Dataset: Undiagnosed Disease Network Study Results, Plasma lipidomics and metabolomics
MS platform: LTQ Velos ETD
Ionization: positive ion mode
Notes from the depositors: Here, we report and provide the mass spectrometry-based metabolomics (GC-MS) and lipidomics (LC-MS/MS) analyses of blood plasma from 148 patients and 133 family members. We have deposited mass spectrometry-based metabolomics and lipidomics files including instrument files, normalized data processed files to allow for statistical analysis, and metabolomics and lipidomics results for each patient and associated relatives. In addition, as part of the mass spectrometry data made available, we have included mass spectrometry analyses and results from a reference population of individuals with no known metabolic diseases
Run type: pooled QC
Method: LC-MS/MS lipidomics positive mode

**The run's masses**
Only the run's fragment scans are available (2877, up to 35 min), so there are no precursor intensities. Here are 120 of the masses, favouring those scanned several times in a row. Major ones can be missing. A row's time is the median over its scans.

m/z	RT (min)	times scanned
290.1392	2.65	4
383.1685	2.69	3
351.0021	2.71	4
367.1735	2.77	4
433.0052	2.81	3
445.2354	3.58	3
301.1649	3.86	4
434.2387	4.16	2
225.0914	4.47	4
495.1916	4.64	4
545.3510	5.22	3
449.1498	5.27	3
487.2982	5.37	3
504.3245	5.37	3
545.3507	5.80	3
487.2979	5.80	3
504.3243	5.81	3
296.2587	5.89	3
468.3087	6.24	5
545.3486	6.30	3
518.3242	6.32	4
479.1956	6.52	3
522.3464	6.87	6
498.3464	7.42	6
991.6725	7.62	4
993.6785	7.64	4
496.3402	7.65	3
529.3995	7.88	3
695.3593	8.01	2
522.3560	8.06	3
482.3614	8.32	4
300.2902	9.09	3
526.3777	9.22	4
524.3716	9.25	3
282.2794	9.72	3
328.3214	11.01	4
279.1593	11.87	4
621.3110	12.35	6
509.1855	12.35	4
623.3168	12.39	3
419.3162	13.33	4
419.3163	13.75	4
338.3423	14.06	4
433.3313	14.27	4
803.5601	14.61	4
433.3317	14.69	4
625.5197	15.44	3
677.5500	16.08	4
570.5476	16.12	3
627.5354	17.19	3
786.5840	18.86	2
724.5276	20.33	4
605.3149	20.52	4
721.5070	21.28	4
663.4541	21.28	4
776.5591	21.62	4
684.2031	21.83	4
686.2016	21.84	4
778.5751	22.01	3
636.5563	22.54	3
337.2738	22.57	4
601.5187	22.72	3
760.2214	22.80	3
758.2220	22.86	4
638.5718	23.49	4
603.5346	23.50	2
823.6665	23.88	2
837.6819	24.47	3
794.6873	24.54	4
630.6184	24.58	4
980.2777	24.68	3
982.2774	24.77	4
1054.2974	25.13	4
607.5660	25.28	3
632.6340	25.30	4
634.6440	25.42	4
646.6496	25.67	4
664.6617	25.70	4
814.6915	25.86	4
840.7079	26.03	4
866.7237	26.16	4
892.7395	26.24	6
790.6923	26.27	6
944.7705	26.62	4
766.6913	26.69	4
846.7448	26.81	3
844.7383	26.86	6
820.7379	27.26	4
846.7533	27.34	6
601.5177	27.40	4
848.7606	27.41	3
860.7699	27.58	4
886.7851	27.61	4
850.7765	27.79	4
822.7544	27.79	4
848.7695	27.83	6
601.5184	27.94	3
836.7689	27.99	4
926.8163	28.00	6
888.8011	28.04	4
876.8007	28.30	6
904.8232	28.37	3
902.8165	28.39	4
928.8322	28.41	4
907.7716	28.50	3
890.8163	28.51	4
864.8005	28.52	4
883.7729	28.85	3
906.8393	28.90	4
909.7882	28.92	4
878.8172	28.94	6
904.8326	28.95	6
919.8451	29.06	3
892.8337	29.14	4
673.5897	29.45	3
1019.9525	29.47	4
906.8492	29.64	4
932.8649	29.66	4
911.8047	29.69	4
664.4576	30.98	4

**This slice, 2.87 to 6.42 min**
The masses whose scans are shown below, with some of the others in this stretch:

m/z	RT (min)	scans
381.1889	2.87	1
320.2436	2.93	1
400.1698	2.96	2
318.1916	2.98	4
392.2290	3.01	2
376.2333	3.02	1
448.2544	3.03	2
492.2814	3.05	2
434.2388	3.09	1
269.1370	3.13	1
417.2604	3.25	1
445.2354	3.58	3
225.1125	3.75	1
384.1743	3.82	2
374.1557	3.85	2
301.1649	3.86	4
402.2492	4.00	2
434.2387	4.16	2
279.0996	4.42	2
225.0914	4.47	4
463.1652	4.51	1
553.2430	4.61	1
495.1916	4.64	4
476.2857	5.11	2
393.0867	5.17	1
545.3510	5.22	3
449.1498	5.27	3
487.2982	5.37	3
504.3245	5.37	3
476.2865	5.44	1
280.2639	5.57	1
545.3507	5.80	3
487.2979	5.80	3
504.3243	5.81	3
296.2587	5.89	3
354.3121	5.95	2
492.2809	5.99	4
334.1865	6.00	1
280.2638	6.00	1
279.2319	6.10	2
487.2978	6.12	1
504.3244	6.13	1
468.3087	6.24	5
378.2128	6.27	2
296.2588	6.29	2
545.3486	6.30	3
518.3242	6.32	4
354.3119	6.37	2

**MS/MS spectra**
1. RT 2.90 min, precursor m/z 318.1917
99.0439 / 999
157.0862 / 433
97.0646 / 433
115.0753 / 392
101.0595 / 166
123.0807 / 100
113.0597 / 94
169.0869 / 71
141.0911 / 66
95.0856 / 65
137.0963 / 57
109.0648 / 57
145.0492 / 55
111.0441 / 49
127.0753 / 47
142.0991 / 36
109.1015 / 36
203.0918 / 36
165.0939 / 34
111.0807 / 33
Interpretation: Likely formula C15H24O6 ([M+NH4]+, ion C15H28NO6+).
Annotated peaks:
  95.0856 C7H11+
  97.0646 C6H9O+
  99.0439 C5H7O2+
  101.0595 C5H9O2+
  109.0648 C7H9O+
  111.0441 C6H7O2+
  113.0597 C6H9O2+
  115.0753 C6H11O2+
  123.0807 C8H11O+ (loss of C7H17NO5)
  127.0753 C7H11O2+ (loss of C8H17NO4)
  137.0963 C9H13O+ (loss of C6H15NO5)
  141.0911 C8H13O2+ (loss of C7H15NO4)
  145.0492 C6H9O4+ (loss of C9H19NO2)
  157.0862 C8H13O3+ (loss of C7H15NO3)
  169.0869 C9H13O3+ (loss of C6H15NO3)
Possible structures for C15H24O6 [M+NH4]+ (probability):
  CC=COC1C(C2COC(C)(C)O2)OC2OC(C)(C)OC21 11%
  other 89%

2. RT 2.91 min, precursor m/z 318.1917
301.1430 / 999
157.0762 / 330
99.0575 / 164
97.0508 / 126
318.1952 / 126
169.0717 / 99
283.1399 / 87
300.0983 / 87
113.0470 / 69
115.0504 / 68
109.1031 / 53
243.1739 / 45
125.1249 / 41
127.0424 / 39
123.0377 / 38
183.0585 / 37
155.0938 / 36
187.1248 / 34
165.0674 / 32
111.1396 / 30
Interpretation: The ion is C15H28NO6+. A better scan would help confirm this. Much of the strong signal is not assigned to this ion.

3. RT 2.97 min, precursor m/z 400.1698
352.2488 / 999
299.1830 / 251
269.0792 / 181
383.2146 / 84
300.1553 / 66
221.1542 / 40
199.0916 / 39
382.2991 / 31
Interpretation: The ion is C21H26N3O3S+. A better scan would help confirm this.

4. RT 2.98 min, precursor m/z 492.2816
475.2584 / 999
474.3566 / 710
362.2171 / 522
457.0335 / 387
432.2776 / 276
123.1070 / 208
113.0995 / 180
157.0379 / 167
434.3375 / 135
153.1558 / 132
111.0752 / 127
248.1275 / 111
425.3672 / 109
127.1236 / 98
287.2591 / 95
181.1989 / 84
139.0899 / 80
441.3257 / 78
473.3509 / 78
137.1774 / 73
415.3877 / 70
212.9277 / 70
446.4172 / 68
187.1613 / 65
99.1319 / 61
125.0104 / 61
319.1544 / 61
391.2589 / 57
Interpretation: Best ion formula, uncertain: C23H42NO10+. A better scan would help confirm this.

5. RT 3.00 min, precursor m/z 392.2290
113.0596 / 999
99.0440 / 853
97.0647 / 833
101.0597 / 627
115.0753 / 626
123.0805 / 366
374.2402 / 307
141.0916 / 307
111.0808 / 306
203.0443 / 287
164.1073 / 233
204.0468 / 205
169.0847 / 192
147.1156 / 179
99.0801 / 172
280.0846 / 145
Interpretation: Low-mass fragments fit 164.1073 C10H14NO+, 141.0916 C8H13O2+, 123.0805 C8H11O+, 115.0753 C6H11O2+, 113.0596 C6H9O2+, 111.0808 C7H11O+, 101.0597 C5H9O2+, 99.0440 C5H7O2+, 97.0647 C6H9O+.

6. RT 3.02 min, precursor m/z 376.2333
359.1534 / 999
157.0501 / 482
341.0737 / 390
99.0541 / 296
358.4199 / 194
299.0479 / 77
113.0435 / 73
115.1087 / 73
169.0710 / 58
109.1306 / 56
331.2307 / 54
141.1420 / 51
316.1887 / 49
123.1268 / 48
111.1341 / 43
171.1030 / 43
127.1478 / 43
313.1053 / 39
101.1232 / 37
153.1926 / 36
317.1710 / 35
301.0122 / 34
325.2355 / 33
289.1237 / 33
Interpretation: Best ion formula, uncertain: C18H34NO7+. A better scan would help confirm this. Much of the strong signal is not assigned to this ion.

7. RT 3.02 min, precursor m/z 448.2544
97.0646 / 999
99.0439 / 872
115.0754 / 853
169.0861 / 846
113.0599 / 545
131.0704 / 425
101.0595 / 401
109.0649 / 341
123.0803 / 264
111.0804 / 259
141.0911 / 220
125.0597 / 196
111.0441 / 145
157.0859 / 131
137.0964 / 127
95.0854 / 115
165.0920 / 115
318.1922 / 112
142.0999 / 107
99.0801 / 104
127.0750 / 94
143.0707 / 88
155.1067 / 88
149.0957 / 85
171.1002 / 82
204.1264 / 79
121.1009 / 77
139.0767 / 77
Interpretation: Best ion formula, uncertain: C21H38NO9+.
Annotated peaks:
  95.0854 C7H11+
  97.0646 C6H9O+
  99.0439 C5H7O2+
  99.0801 C6H11O+
  101.0595 C5H9O2+
  109.0649 C7H9O+
  111.0441 C6H7O2+
  111.0804 C7H11O+
  113.0599 C6H9O2+
  115.0754 C6H11O2+
  121.1009 C9H13+
  123.0803 C8H11O+
  125.0597 C7H9O2+
  127.0750 C7H11O2+
  131.0704 C6H11O3+
  137.0964 C9H13O+
  141.0911 C8H13O2+
  143.0707 C7H11O3+
  149.0957 C10H13O+
  155.1067 C9H15O2+
  157.0859 C8H13O3+
  165.0920 C10H13O2+
  169.0861 C9H13O3+
  318.1922 C15H28NO6+ (loss of C6H10O3)

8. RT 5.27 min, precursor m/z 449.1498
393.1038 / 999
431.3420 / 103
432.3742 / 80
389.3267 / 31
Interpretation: Ranked ion formulas (unconfirmed): C28H21N2O4+, score 0.17.

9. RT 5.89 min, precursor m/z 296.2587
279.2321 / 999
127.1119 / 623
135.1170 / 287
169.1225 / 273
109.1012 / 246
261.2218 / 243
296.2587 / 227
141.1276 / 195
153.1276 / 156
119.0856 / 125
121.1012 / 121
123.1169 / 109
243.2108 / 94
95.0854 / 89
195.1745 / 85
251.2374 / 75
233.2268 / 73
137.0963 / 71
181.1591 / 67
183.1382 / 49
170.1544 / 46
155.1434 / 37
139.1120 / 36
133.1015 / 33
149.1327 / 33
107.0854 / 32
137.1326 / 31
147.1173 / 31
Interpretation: The ion is C18H34NO2+.
Annotated peaks:
  95.0854 C7H11+
  109.1012 C8H13+ (loss of C10H21NO2)
  119.0856 C9H11+
  121.1012 C9H13+ (loss of C9H21NO2)
  123.1169 C9H15+ (loss of C9H19NO2)
  127.1119 C8H15O+ (loss of C10H19NO)
  135.1170 C10H15+ (loss of C8H19NO2)
  137.0963 C9H13O+ (loss of C9H21NO)
  141.1276 C9H17O+ (loss of C9H17NO)
  153.1276 C10H17O+ (loss of C8H17NO)
  169.1225 C10H17O2+ (loss of C8H17N)
  170.1544 C10H20NO+ (loss of C8H14O)
  181.1591 C12H21O+ (loss of C6H13NO)
  183.1382 C11H19O2+ (loss of C7H15N)
  195.1745 C13H23O+ (loss of C5H11NO)
  233.2268 C17H29+ (loss of CH5NO2)
  243.2108 C18H27+ (loss of 2 H2O + NH3)
  251.2374 C17H31O+ (loss of CH3NO)
  261.2218 C18H29O+ (loss of H2O + NH3)
  279.2321 C18H31O2+ (loss of NH3)
  296.2587 precursor

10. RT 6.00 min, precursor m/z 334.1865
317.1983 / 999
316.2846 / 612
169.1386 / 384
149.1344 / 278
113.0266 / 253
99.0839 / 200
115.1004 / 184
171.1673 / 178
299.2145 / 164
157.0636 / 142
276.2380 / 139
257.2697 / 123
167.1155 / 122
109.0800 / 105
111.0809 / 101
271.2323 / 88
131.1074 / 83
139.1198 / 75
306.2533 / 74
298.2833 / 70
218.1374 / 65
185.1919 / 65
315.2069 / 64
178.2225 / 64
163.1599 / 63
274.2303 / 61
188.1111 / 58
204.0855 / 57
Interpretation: The ion is C15H28NO7+. A better scan would help confirm this.

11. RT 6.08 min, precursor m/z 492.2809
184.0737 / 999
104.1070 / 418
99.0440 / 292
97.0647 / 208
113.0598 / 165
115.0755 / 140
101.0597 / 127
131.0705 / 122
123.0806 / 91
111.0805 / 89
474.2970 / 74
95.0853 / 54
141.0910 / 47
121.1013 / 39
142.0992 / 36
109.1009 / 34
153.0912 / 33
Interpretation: Low-mass fragments fit 131.0705 C6H11O3+, 123.0806 C8H11O+, 115.0755 C6H11O2+, 113.0598 C6H9O2+, 111.0805 C7H11O+, 104.1070 C5H14NO+, 101.0597 C5H9O2+, 99.0440 C5H7O2+, 97.0647 C6H9O+, 95.0853 C7H11+. Commonly read as 104.1070 (choline), though other structures fit.

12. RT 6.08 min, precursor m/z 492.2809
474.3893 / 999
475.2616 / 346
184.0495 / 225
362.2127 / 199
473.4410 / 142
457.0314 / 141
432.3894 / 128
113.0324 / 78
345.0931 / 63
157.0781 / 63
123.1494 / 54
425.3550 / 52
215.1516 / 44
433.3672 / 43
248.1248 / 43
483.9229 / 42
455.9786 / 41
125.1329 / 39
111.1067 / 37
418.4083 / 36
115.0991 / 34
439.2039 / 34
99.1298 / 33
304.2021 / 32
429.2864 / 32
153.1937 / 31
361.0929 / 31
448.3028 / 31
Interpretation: The ion is C23H42NO10+. A better scan would help confirm this.

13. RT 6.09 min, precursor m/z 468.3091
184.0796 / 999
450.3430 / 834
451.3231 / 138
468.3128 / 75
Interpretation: The ion is C22H47NO7P+. A better scan would help confirm this. Much of the strong signal is not assigned to this ion.

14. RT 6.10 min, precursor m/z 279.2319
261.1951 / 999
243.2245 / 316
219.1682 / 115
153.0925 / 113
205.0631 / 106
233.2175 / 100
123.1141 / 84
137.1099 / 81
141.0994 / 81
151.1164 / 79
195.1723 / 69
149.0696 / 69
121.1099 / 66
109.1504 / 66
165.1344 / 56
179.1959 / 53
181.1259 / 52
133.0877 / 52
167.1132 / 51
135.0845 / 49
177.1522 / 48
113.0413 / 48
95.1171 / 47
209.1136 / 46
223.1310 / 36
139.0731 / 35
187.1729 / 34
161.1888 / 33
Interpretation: The ion is C18H31O2+. A better scan would help confirm this. Much of the strong signal is not assigned to this ion.

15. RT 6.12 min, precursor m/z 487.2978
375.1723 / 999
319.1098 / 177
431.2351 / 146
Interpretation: [M+H]+ of C29H43O4P; best candidate, uncertain: CC(C)(C)c1cc2c(c(C(C)(C)C)c1)OP(=O)(O)Oc1c(cc(C(C)(C)C)cc1C(C)(C)C)C2. Class: Organic phosphoric acids and derivatives.
Annotated peaks:
  319.1098 C17H20O4P+ (loss of C12H24)
  375.1723 C21H28O4P+ (loss of C8H16)
  431.2351 C25H36O4P+ (loss of C4H8)
Possible structures for C29H43O4P [M+H]+ (probability):
  CC(C)(C)c1cc2c(c(C(C)(C)C)c1)OP(=O)(O)Oc1c(cc(C(C)(C)C)cc1C(C)(C)C)C2 53%
  CC(C)(C)c1ccc2c(C(C)(C)C)c1Cc1c(C(C)(C)C)ccc(c1C(C)(C)C)OP(=O)(O)O2 4%
  COP1(=O)Oc2c(cc(C(C)(C)C)cc2C(C)(C)C)-c2cc(C(C)(C)C)cc(C(C)(C)C)c2O1 4%
  CC(C)(C)c1cc2c(c(C(C)(C)C)c1)Cc1c(cc(C(C)(C)C)cc1C(C)(C)C)OP(=O)(O)O2 4%
  other 35%

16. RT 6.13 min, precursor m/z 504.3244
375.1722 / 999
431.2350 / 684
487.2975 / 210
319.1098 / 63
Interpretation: Appears at about the same time as scan 15, and together they fit one molecule, C29H43O4P, as [M+H]+ there and [M+NH4]+ here. So this ion is probably C29H47NO4P+.
Annotated peaks:
  319.1098 C17H20O4P+ (loss of C12H27N)
  375.1722 C21H28O4P+ (loss of C8H19N)
  431.2350 C25H36O4P+ (loss of C4H11N)
  487.2975 C29H44O4P+ (loss of NH3)
Possible structures for C29H43O4P [M+NH4]+ (probability):
  CC(C)(C)c1cc2c(c(C(C)(C)C)c1)OP(=O)(O)Oc1c(cc(C(C)(C)C)cc1C(C)(C)C)C2 47%
  other 53%

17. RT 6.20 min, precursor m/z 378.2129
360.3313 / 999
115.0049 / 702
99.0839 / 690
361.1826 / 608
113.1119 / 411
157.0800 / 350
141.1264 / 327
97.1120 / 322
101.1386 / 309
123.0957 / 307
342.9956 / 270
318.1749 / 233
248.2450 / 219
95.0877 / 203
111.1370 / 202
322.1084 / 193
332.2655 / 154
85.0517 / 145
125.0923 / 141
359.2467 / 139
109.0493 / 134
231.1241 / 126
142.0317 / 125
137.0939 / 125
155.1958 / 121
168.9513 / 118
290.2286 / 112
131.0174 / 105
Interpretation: Low-mass fragments fit 109.0493 C3H9O4+.

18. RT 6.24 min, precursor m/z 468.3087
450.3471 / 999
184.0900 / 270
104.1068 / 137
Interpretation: The ion is C22H47NO7P+. A better scan would help confirm this. Much of the strong signal is not assigned to this ion.

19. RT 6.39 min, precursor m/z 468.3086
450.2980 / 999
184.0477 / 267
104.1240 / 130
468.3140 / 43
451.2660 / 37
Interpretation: The ion is C22H47NO7P+. A better scan would help confirm this.
Annotated peaks:
  450.2980 C22H45NO6P+ (loss of H2O)
  468.3140 precursor

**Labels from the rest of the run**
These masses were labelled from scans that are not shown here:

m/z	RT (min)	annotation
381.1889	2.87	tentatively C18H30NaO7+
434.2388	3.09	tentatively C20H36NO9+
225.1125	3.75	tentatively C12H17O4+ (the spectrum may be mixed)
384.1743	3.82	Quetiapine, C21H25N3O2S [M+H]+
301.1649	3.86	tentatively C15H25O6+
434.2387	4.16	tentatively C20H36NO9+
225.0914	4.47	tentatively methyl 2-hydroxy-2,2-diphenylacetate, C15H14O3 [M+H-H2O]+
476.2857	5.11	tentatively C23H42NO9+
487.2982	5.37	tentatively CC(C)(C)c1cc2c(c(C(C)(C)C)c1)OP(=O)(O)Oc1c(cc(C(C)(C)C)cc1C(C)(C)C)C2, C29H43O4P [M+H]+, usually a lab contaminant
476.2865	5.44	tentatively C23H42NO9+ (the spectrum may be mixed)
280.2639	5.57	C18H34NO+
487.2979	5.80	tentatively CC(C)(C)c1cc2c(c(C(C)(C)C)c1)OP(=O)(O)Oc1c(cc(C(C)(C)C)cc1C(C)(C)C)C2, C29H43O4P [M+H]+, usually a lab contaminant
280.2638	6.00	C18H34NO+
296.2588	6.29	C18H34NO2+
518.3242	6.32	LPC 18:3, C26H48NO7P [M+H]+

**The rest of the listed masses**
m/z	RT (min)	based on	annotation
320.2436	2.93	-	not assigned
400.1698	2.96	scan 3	probably C21H26N3O3S+
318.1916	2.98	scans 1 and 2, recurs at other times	probably C15H24O6 [M+NH4]+ (perhaps background, or a peak's tail)
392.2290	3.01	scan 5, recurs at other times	not assigned (perhaps background, or a peak's tail)
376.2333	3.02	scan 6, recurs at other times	tentatively C18H34NO7+ (the spectrum may be mixed) (perhaps background, or a peak's tail)
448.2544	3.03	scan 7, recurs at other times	tentatively C21H38NO9+ (perhaps background, or a peak's tail)
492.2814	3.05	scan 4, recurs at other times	tentatively C23H42NO10+ (perhaps background, or a peak's tail)
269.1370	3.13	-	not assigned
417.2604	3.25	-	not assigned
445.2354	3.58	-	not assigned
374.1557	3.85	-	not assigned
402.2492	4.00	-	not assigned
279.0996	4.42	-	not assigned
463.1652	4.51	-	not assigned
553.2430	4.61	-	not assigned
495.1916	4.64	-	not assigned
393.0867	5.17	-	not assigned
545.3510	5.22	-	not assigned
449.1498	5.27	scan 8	not assigned
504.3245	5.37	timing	probably [M+NH4]+ of the molecule that gives 487.2982 (C29H43O4P), usually a lab contaminant
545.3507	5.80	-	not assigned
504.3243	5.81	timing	probably [M+NH4]+ of the molecule that gives 487.2979 (C29H43O4P), usually a lab contaminant
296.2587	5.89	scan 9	C18H34NO2+
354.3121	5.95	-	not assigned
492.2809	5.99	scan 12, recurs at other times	probably C23H42NO10+ (perhaps background, or a peak's tail)
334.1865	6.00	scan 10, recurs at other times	probably C15H28NO7+ (perhaps background, or a peak's tail)
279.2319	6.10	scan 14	probably C18H31O2+ (the spectrum may be mixed)
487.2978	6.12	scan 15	tentatively CC(C)(C)c1cc2c(c(C(C)(C)C)c1)OP(=O)(O)Oc1c(cc(C(C)(C)C)cc1C(C)(C)C)C2, C29H43O4P [M+H]+, usually a lab contaminant
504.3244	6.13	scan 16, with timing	probably [M+NH4]+ of the molecule that gives 487.2978 (C29H43O4P), usually a lab contaminant
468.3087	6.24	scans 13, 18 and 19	probably C22H47NO7P+ (the spectrum may be mixed)
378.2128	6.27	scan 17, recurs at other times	not assigned (perhaps background, or a peak's tail)
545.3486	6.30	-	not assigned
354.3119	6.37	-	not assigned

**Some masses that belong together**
- At 5.37 min, 2 masses probably come from one molecule, tentatively CC(C)(C)c1cc2c(c(C(C)(C)C)c1)OP(=O)(O)Oc1c(cc(C(C)(C)C)cc1C(C)(C)C)C2 (C29H43O4P), usually a lab contaminant: 487.2982 [M+H]+ and 504.3245 [M+NH4]+.
- At 5.80 min, 2 masses probably come from one molecule, tentatively CC(C)(C)c1cc2c(c(C(C)(C)C)c1)OP(=O)(O)Oc1c(cc(C(C)(C)C)cc1C(C)(C)C)C2 (C29H43O4P), usually a lab contaminant: 487.2979 [M+H]+ and 504.3243 [M+NH4]+.
- At 6.12 min, 2 masses probably come from one molecule, tentatively CC(C)(C)c1cc2c(c(C(C)(C)C)c1)OP(=O)(O)Oc1c(cc(C(C)(C)C)cc1C(C)(C)C)C2 (C29H43O4P), usually a lab contaminant: 487.2978 [M+H]+ and 504.3244 [M+NH4]+.